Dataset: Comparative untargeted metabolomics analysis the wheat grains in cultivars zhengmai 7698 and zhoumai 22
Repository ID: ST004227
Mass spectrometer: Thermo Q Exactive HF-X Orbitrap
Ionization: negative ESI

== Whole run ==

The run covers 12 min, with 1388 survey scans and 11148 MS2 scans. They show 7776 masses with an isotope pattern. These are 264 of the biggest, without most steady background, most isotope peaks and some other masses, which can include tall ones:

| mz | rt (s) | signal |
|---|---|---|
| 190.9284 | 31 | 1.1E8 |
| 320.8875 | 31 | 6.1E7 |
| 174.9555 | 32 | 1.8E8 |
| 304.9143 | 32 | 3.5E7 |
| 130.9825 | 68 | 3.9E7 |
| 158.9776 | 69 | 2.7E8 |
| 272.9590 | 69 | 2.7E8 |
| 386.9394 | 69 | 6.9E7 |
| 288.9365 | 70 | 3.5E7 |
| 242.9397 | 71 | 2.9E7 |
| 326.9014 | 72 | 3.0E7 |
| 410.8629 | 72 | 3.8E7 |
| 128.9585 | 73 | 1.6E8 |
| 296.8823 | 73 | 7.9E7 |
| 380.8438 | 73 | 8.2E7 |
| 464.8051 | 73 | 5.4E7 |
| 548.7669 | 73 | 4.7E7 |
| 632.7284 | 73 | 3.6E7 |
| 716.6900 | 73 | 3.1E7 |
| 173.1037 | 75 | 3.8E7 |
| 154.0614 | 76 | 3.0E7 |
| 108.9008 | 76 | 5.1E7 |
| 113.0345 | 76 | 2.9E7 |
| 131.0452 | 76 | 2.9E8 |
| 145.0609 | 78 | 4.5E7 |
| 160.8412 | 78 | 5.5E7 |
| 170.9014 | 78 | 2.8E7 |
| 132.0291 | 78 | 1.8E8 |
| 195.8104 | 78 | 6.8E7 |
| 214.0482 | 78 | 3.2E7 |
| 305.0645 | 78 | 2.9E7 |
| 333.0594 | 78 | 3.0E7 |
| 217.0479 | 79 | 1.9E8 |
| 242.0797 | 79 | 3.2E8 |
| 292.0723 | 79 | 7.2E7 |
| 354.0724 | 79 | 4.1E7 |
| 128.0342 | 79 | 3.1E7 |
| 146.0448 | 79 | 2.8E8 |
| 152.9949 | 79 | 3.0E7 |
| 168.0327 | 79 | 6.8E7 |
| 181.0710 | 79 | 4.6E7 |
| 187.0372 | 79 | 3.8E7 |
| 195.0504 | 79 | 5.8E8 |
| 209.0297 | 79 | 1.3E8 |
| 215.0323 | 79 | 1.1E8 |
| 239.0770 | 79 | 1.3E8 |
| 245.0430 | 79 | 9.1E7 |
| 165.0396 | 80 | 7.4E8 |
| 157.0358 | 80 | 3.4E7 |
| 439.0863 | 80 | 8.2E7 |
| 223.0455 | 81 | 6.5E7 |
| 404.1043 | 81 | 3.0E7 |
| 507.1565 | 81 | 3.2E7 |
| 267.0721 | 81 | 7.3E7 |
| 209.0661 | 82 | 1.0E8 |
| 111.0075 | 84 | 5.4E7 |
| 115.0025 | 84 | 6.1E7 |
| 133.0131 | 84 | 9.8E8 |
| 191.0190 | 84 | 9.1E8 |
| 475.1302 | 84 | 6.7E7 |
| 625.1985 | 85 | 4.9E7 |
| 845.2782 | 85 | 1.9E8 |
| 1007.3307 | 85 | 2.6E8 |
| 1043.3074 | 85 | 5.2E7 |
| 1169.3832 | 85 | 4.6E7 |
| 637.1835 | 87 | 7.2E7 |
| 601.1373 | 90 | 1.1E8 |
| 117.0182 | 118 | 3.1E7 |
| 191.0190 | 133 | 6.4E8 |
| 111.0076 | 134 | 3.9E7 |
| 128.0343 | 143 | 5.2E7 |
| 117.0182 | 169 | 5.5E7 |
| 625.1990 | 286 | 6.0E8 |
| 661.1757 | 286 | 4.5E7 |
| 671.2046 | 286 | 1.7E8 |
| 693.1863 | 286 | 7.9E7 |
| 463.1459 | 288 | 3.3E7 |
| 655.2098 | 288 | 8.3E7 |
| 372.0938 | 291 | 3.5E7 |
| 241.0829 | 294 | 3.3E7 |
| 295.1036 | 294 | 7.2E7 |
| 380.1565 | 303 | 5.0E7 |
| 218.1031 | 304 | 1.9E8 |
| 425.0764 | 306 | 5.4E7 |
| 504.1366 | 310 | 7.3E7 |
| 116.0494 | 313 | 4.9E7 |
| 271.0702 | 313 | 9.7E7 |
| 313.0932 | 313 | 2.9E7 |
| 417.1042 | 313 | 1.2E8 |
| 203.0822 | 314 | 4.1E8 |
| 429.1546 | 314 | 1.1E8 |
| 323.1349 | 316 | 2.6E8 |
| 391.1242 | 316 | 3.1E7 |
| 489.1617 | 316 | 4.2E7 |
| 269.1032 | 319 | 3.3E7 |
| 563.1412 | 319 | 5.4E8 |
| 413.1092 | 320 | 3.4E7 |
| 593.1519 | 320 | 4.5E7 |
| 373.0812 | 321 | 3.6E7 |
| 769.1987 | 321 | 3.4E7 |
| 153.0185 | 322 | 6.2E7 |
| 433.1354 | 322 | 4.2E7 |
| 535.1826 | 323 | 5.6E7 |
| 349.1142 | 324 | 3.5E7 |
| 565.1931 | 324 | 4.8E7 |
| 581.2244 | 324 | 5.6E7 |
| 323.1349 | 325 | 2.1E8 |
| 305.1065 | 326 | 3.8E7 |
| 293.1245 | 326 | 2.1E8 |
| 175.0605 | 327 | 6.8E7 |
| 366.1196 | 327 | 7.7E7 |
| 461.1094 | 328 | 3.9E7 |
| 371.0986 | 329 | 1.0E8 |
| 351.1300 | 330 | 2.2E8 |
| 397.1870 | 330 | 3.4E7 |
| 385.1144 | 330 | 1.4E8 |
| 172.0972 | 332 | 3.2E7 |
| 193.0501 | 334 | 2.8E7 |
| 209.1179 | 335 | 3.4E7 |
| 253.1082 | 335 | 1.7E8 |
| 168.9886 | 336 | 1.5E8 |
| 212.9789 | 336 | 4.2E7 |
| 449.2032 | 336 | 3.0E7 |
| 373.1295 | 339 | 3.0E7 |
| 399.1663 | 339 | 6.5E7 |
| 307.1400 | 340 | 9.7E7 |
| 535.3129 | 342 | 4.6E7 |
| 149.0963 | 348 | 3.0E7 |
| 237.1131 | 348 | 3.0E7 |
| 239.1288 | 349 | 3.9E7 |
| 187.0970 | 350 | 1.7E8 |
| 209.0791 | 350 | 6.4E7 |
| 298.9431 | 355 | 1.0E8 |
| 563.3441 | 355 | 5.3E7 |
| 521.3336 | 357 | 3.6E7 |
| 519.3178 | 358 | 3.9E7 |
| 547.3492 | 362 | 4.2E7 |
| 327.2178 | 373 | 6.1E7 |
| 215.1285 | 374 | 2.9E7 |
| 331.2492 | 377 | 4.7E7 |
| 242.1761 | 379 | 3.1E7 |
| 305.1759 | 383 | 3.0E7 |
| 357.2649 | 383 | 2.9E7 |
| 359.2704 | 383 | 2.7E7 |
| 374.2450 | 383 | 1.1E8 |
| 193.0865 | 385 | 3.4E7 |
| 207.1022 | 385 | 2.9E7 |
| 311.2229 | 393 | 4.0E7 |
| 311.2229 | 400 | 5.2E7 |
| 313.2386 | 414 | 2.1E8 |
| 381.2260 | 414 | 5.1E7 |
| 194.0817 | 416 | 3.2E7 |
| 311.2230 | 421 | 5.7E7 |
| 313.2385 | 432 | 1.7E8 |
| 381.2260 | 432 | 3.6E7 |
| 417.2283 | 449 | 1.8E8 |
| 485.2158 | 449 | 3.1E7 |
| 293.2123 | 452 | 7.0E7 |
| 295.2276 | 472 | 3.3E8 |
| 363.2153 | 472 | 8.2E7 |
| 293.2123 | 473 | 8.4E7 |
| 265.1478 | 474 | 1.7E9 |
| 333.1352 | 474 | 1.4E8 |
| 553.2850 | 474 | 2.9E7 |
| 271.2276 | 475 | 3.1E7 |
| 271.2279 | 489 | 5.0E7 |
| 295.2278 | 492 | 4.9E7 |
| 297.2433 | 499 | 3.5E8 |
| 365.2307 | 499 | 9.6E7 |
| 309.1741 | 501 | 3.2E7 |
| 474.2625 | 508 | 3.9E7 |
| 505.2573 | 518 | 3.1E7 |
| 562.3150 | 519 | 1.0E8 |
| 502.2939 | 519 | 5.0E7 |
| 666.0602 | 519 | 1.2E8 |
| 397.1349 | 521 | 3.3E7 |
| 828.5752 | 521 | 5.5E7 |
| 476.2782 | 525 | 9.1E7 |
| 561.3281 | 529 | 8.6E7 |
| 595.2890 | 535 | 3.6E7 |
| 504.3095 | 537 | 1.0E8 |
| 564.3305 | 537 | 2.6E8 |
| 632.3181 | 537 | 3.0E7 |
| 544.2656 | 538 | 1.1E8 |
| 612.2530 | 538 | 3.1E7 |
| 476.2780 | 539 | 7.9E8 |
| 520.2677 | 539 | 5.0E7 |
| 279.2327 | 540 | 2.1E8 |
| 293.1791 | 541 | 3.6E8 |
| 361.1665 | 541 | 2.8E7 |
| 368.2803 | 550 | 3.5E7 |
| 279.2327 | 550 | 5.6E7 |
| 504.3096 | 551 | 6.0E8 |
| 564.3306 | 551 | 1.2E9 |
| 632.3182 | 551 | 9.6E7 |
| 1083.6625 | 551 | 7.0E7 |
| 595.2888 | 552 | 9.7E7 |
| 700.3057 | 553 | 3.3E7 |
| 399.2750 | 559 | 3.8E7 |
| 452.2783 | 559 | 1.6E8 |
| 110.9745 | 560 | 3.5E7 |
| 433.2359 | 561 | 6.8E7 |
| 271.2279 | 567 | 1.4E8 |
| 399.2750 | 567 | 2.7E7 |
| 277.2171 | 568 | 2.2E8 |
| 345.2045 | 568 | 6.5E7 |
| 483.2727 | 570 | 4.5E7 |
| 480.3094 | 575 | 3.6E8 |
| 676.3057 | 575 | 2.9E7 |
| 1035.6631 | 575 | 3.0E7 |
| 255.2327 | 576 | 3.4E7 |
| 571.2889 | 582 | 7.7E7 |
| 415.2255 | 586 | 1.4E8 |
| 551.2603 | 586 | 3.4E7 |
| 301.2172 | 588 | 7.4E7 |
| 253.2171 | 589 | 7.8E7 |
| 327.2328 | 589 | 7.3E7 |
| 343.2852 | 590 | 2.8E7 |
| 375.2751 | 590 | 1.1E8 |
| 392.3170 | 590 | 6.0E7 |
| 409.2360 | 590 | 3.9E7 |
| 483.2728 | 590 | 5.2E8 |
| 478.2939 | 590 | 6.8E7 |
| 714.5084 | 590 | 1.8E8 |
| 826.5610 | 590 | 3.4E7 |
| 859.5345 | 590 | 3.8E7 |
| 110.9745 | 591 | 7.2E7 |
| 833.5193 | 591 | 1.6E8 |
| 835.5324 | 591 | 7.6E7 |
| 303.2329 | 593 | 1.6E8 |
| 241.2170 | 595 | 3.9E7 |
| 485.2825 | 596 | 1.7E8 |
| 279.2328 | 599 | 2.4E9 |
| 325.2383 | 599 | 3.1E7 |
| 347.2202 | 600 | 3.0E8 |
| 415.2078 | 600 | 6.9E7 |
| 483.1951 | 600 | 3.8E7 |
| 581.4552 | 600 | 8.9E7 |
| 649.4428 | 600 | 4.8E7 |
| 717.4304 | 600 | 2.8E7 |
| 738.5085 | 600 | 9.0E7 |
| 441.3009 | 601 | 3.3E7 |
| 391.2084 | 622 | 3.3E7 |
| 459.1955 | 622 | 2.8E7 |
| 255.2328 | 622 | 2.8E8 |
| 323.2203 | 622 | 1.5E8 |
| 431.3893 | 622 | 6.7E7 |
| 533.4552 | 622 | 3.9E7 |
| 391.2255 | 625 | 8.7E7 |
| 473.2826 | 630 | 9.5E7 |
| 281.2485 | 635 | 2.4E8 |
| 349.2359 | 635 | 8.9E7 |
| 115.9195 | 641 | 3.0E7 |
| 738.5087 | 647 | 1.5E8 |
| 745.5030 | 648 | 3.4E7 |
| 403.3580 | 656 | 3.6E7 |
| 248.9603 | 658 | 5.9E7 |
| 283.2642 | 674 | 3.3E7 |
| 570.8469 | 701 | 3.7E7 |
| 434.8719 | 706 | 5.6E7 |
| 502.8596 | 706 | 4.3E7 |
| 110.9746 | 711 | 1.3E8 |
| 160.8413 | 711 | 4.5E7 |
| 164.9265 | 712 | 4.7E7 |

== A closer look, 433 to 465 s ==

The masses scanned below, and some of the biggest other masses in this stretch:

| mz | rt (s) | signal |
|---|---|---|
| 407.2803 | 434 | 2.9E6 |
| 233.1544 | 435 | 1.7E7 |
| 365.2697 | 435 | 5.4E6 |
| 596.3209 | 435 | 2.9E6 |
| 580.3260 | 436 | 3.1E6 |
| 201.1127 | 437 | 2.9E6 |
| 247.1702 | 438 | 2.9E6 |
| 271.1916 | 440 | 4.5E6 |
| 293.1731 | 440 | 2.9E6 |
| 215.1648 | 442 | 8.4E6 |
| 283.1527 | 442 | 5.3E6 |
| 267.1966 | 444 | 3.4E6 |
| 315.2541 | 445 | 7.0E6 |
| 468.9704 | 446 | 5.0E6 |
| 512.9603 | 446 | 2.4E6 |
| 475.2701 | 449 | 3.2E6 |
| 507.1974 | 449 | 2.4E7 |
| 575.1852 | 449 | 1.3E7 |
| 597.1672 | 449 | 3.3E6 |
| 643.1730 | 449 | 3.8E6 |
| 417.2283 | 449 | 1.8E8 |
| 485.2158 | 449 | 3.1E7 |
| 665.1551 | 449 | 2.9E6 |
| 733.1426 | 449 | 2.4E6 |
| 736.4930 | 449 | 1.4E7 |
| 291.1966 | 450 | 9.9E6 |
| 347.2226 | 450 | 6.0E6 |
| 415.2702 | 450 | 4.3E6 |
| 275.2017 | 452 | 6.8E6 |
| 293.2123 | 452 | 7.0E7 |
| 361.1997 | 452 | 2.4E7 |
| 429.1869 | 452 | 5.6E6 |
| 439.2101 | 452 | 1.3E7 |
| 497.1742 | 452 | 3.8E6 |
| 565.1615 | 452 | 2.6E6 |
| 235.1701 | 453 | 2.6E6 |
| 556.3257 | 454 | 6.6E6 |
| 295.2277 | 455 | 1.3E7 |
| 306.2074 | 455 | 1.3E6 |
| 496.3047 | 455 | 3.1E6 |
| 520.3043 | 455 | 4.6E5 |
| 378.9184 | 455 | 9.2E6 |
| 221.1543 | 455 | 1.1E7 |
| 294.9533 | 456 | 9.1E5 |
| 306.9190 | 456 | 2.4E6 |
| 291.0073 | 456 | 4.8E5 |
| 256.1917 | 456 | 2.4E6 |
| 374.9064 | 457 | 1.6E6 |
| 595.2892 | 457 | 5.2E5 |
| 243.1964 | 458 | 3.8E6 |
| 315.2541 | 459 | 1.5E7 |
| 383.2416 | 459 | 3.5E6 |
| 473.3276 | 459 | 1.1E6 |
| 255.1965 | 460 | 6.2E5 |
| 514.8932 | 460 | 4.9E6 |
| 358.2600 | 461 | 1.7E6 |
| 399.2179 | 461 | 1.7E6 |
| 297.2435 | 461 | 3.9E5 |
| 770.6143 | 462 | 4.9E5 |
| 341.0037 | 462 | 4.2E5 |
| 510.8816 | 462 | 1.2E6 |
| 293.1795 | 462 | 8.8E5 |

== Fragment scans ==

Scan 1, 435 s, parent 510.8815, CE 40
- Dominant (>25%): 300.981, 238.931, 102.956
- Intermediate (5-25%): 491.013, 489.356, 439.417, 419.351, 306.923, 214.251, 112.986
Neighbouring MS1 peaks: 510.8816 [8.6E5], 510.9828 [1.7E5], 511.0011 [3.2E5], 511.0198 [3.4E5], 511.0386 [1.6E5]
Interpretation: Reads as inorganic or metal-containing ion. (p = 0.80) The spectrum may be mixed.

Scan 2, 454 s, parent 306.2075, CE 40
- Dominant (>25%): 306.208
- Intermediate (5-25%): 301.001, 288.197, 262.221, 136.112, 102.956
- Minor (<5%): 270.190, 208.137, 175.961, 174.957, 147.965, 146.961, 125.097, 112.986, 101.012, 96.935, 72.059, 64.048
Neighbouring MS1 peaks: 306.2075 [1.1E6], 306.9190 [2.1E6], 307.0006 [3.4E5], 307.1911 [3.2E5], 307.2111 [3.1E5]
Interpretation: Unknown. The spectrum may be mixed.

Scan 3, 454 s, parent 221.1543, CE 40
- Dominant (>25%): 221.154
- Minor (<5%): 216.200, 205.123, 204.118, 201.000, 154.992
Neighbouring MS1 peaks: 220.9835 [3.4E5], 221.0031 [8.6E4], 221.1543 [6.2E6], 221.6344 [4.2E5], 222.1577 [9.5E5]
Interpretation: Ion formula probably C14H21O2-. A better scan would help confirm this.

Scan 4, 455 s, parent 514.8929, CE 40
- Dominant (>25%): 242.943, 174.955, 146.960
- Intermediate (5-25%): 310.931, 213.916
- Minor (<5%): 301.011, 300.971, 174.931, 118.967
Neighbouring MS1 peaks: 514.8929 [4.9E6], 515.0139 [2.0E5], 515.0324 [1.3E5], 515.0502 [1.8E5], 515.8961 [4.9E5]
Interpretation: Reads as inorganic or metal-containing ion. A better scan would help confirm this. (p = 0.78)

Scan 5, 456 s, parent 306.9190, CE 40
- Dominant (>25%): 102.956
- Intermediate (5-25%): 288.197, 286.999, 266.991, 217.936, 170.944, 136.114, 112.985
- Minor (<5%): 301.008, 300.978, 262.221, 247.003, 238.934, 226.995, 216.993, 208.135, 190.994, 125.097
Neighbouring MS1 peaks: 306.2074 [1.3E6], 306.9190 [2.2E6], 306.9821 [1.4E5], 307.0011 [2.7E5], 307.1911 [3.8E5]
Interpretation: Probably not a sample metabolite as such: salt cluster ion, C4H4O8ClNa4-. A better scan would help confirm this. (p = 0.92) The spectrum may be mixed.

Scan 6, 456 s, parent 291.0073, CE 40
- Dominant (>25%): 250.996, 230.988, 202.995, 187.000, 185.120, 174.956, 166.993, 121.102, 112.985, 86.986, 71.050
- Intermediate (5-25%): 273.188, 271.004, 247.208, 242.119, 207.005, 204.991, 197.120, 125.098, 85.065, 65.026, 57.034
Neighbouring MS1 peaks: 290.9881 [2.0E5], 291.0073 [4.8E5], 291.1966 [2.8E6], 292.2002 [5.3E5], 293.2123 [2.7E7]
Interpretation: No annotation. The spectrum may be mixed.

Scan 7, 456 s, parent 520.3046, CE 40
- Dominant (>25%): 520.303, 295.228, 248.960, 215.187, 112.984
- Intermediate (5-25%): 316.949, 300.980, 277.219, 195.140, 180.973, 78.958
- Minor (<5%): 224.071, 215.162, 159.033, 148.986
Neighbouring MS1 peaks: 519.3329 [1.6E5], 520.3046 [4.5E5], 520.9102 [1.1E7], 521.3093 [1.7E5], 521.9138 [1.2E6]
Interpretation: Ion formula probably C25H47NO8P-. Another ion of the same compound would help confirm this. The spectrum may be mixed.

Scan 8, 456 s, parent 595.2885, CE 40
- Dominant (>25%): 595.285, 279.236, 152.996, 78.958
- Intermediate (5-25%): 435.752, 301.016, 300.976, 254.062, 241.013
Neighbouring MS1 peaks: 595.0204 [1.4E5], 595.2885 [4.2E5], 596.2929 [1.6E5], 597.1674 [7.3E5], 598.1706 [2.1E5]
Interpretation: Composition C27H48O12P-; not identified further.

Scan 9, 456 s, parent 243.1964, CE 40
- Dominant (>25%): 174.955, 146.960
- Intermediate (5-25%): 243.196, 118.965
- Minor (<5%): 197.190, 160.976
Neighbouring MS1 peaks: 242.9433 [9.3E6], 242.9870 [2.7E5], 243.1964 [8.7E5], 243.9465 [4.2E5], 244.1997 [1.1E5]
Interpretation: Reads as inorganic or metal-containing ion. (p = 0.80) The spectrum may be mixed.

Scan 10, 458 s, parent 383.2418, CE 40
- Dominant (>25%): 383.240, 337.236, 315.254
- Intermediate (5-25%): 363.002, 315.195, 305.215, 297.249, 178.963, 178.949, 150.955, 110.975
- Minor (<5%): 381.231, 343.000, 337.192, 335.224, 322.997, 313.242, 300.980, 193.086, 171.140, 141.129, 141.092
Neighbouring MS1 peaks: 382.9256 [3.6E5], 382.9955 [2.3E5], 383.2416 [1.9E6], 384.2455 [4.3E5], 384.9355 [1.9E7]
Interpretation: Ion formula probably C19H36NaO6-. Another ion of the same compound would help confirm this.

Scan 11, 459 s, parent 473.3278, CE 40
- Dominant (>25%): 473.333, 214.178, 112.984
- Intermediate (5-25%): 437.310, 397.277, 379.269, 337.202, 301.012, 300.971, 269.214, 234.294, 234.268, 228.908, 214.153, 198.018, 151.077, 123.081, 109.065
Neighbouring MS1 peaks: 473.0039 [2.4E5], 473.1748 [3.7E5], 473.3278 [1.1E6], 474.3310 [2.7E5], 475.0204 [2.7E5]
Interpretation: No confident match or formula. The spectrum may be mixed.

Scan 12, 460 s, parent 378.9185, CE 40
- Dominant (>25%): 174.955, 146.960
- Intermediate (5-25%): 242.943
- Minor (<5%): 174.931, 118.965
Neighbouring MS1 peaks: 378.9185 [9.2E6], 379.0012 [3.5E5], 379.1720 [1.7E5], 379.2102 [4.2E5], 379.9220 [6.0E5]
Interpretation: Reads as inorganic or metal-containing ion. (p = 0.80)

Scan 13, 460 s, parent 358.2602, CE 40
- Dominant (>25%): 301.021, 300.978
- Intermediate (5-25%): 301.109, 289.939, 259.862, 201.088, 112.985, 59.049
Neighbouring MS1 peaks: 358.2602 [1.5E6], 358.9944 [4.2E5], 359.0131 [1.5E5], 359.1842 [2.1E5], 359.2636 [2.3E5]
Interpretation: Ion formula probably C19H36NO5-. Much of the strong signal is not assigned to this ion.

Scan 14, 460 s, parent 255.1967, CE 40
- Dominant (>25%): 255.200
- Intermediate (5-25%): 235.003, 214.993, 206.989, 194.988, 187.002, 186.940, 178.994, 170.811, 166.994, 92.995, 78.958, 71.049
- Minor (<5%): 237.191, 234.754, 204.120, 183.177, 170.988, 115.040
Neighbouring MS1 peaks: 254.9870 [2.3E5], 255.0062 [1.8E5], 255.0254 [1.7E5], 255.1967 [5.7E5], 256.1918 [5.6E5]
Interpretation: Unknown. The spectrum may be mixed.

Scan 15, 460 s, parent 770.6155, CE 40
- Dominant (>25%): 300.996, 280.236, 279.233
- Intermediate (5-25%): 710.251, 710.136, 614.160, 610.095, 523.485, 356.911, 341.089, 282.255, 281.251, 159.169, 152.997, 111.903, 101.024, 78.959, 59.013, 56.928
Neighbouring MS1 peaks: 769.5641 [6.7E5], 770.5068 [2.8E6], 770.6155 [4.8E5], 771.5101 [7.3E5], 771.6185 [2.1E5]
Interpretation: Ion formula probably C44H84NO9-. The spectrum may be mixed.

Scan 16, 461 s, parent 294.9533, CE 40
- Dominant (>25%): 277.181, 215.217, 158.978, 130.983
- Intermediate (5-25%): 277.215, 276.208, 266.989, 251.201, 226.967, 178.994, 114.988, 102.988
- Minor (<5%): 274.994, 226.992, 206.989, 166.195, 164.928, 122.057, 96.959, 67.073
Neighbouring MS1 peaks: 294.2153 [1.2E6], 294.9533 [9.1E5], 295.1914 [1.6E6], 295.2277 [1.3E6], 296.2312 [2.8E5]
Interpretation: Reads as inorganic or metal-containing ion. A better scan would help confirm this. (p = 0.78) The spectrum may be mixed.

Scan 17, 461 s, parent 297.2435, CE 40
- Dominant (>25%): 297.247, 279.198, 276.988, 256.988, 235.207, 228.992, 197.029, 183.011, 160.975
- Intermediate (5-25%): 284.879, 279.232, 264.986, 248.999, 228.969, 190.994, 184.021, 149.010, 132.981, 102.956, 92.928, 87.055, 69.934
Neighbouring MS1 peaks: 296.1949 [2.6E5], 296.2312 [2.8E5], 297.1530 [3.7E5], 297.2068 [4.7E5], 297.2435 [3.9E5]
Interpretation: Ion formula probably C18H33O3-. The spectrum may be mixed.

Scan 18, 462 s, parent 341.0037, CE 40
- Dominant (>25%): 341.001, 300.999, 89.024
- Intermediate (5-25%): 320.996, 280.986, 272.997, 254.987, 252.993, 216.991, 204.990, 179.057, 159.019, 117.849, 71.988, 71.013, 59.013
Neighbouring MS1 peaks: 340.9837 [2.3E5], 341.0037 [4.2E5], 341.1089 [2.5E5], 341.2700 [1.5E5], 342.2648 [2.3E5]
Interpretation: No confident match or formula. The spectrum may be mixed.

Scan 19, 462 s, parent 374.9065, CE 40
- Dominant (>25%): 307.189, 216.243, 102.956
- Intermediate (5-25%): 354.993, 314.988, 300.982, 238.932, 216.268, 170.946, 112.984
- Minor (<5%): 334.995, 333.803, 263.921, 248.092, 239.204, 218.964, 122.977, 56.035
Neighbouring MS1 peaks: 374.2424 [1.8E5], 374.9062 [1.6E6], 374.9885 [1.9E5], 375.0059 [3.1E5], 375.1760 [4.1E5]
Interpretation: Probably not a sample metabolite as such: salt cluster ion, C5H5O10ClNa5-. A better scan would help confirm this. (p = 0.95)

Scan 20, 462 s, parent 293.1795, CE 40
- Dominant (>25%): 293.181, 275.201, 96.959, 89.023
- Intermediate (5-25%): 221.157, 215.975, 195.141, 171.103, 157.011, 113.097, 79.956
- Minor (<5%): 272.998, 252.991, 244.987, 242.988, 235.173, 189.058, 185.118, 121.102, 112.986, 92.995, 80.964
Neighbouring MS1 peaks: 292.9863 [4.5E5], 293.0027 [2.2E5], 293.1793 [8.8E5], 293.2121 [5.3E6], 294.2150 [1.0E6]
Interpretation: Ion formula probably C14H29O4S-. This spectrum alone may not be enough to confirm it. The spectrum may be mixed.

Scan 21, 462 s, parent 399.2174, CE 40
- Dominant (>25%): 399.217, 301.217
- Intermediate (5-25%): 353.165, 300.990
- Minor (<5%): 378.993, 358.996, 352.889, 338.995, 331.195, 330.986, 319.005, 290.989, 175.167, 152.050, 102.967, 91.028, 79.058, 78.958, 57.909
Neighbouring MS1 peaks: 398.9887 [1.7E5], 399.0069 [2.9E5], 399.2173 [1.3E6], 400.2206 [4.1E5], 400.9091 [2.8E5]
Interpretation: Ion formula probably C24H31O5-. Another ion of the same compound would help confirm this.

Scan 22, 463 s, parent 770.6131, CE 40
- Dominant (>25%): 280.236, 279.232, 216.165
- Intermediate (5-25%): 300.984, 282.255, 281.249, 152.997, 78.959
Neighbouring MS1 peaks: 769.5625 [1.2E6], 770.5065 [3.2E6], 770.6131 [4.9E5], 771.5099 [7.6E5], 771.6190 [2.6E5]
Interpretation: Ion formula probably C44H84NO9-. A better scan would help confirm this. Much of the strong signal is not assigned to this ion. The spectrum may be mixed.

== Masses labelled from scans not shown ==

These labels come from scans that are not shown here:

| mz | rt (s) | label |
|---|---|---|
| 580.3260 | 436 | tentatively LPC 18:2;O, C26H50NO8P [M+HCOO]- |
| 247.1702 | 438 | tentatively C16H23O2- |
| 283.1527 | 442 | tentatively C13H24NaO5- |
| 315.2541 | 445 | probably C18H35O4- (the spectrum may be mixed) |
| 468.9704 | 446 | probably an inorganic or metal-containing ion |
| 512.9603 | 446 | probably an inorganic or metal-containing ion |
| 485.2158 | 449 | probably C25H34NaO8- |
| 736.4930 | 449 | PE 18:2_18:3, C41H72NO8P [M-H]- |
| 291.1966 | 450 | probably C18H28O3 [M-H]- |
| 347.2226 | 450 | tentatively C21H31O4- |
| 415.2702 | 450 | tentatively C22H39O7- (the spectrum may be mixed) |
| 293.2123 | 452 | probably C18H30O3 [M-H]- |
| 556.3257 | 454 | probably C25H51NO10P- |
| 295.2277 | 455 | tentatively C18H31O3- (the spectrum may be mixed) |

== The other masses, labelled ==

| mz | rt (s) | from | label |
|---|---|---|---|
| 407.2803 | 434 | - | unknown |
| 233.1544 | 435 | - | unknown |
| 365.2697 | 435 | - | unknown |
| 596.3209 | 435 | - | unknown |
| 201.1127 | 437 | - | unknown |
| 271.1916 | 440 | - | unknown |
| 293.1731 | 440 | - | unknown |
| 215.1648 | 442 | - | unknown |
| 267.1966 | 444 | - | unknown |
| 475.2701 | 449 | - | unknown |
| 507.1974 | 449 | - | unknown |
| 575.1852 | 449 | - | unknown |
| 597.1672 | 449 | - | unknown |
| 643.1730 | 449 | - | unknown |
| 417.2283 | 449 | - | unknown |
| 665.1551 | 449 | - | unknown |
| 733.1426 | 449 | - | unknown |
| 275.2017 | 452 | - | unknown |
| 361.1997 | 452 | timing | probably [M-H+HCOONa]- of the molecule that gives 293.2123 (C18H30O3) |
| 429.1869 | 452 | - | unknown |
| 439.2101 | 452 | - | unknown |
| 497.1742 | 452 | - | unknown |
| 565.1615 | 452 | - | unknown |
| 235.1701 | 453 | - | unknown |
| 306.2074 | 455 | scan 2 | unknown |
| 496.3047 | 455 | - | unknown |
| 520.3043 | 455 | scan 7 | tentatively C25H47NO8P- (the spectrum may be mixed) |
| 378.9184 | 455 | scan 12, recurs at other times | probably an inorganic or metal-containing ion (perhaps background, or a peak's tail) |
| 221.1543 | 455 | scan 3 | tentatively C14H21O2- |
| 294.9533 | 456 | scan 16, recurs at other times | probably an inorganic or metal-containing ion (perhaps background, or a peak's tail) |
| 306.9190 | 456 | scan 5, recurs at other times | probably a salt cluster ion (perhaps background, or a peak's tail) |
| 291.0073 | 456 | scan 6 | unknown |
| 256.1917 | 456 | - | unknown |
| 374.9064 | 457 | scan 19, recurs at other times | probably a salt cluster ion (perhaps background, or a peak's tail) |
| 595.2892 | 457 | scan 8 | probably C27H48O12P- |
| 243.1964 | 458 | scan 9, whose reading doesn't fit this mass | unknown |
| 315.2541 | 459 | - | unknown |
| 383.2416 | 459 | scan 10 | tentatively C19H36NaO6- |
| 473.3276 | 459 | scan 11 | unknown |
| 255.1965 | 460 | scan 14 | unknown |
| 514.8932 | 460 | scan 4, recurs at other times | probably an inorganic or metal-containing ion (perhaps background, or a peak's tail) |
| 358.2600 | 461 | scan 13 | tentatively C19H36NO5- (the spectrum may be mixed) |
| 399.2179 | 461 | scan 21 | tentatively C24H31O5- |
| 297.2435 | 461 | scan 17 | tentatively C18H33O3- (the spectrum may be mixed) |
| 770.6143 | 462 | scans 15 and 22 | tentatively C44H84NO9- (the spectrum may be mixed) |
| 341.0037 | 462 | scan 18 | unknown |
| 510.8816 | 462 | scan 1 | probably an inorganic or metal-containing ion |
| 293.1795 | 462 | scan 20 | tentatively C14H29O4S- (the spectrum may be mixed) |

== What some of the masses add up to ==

- At 452 s, 2 masses probably come from one molecule, C18H30O3: 293.2123 [M-H]- and 361.1997 [M-H+HCOONa]-.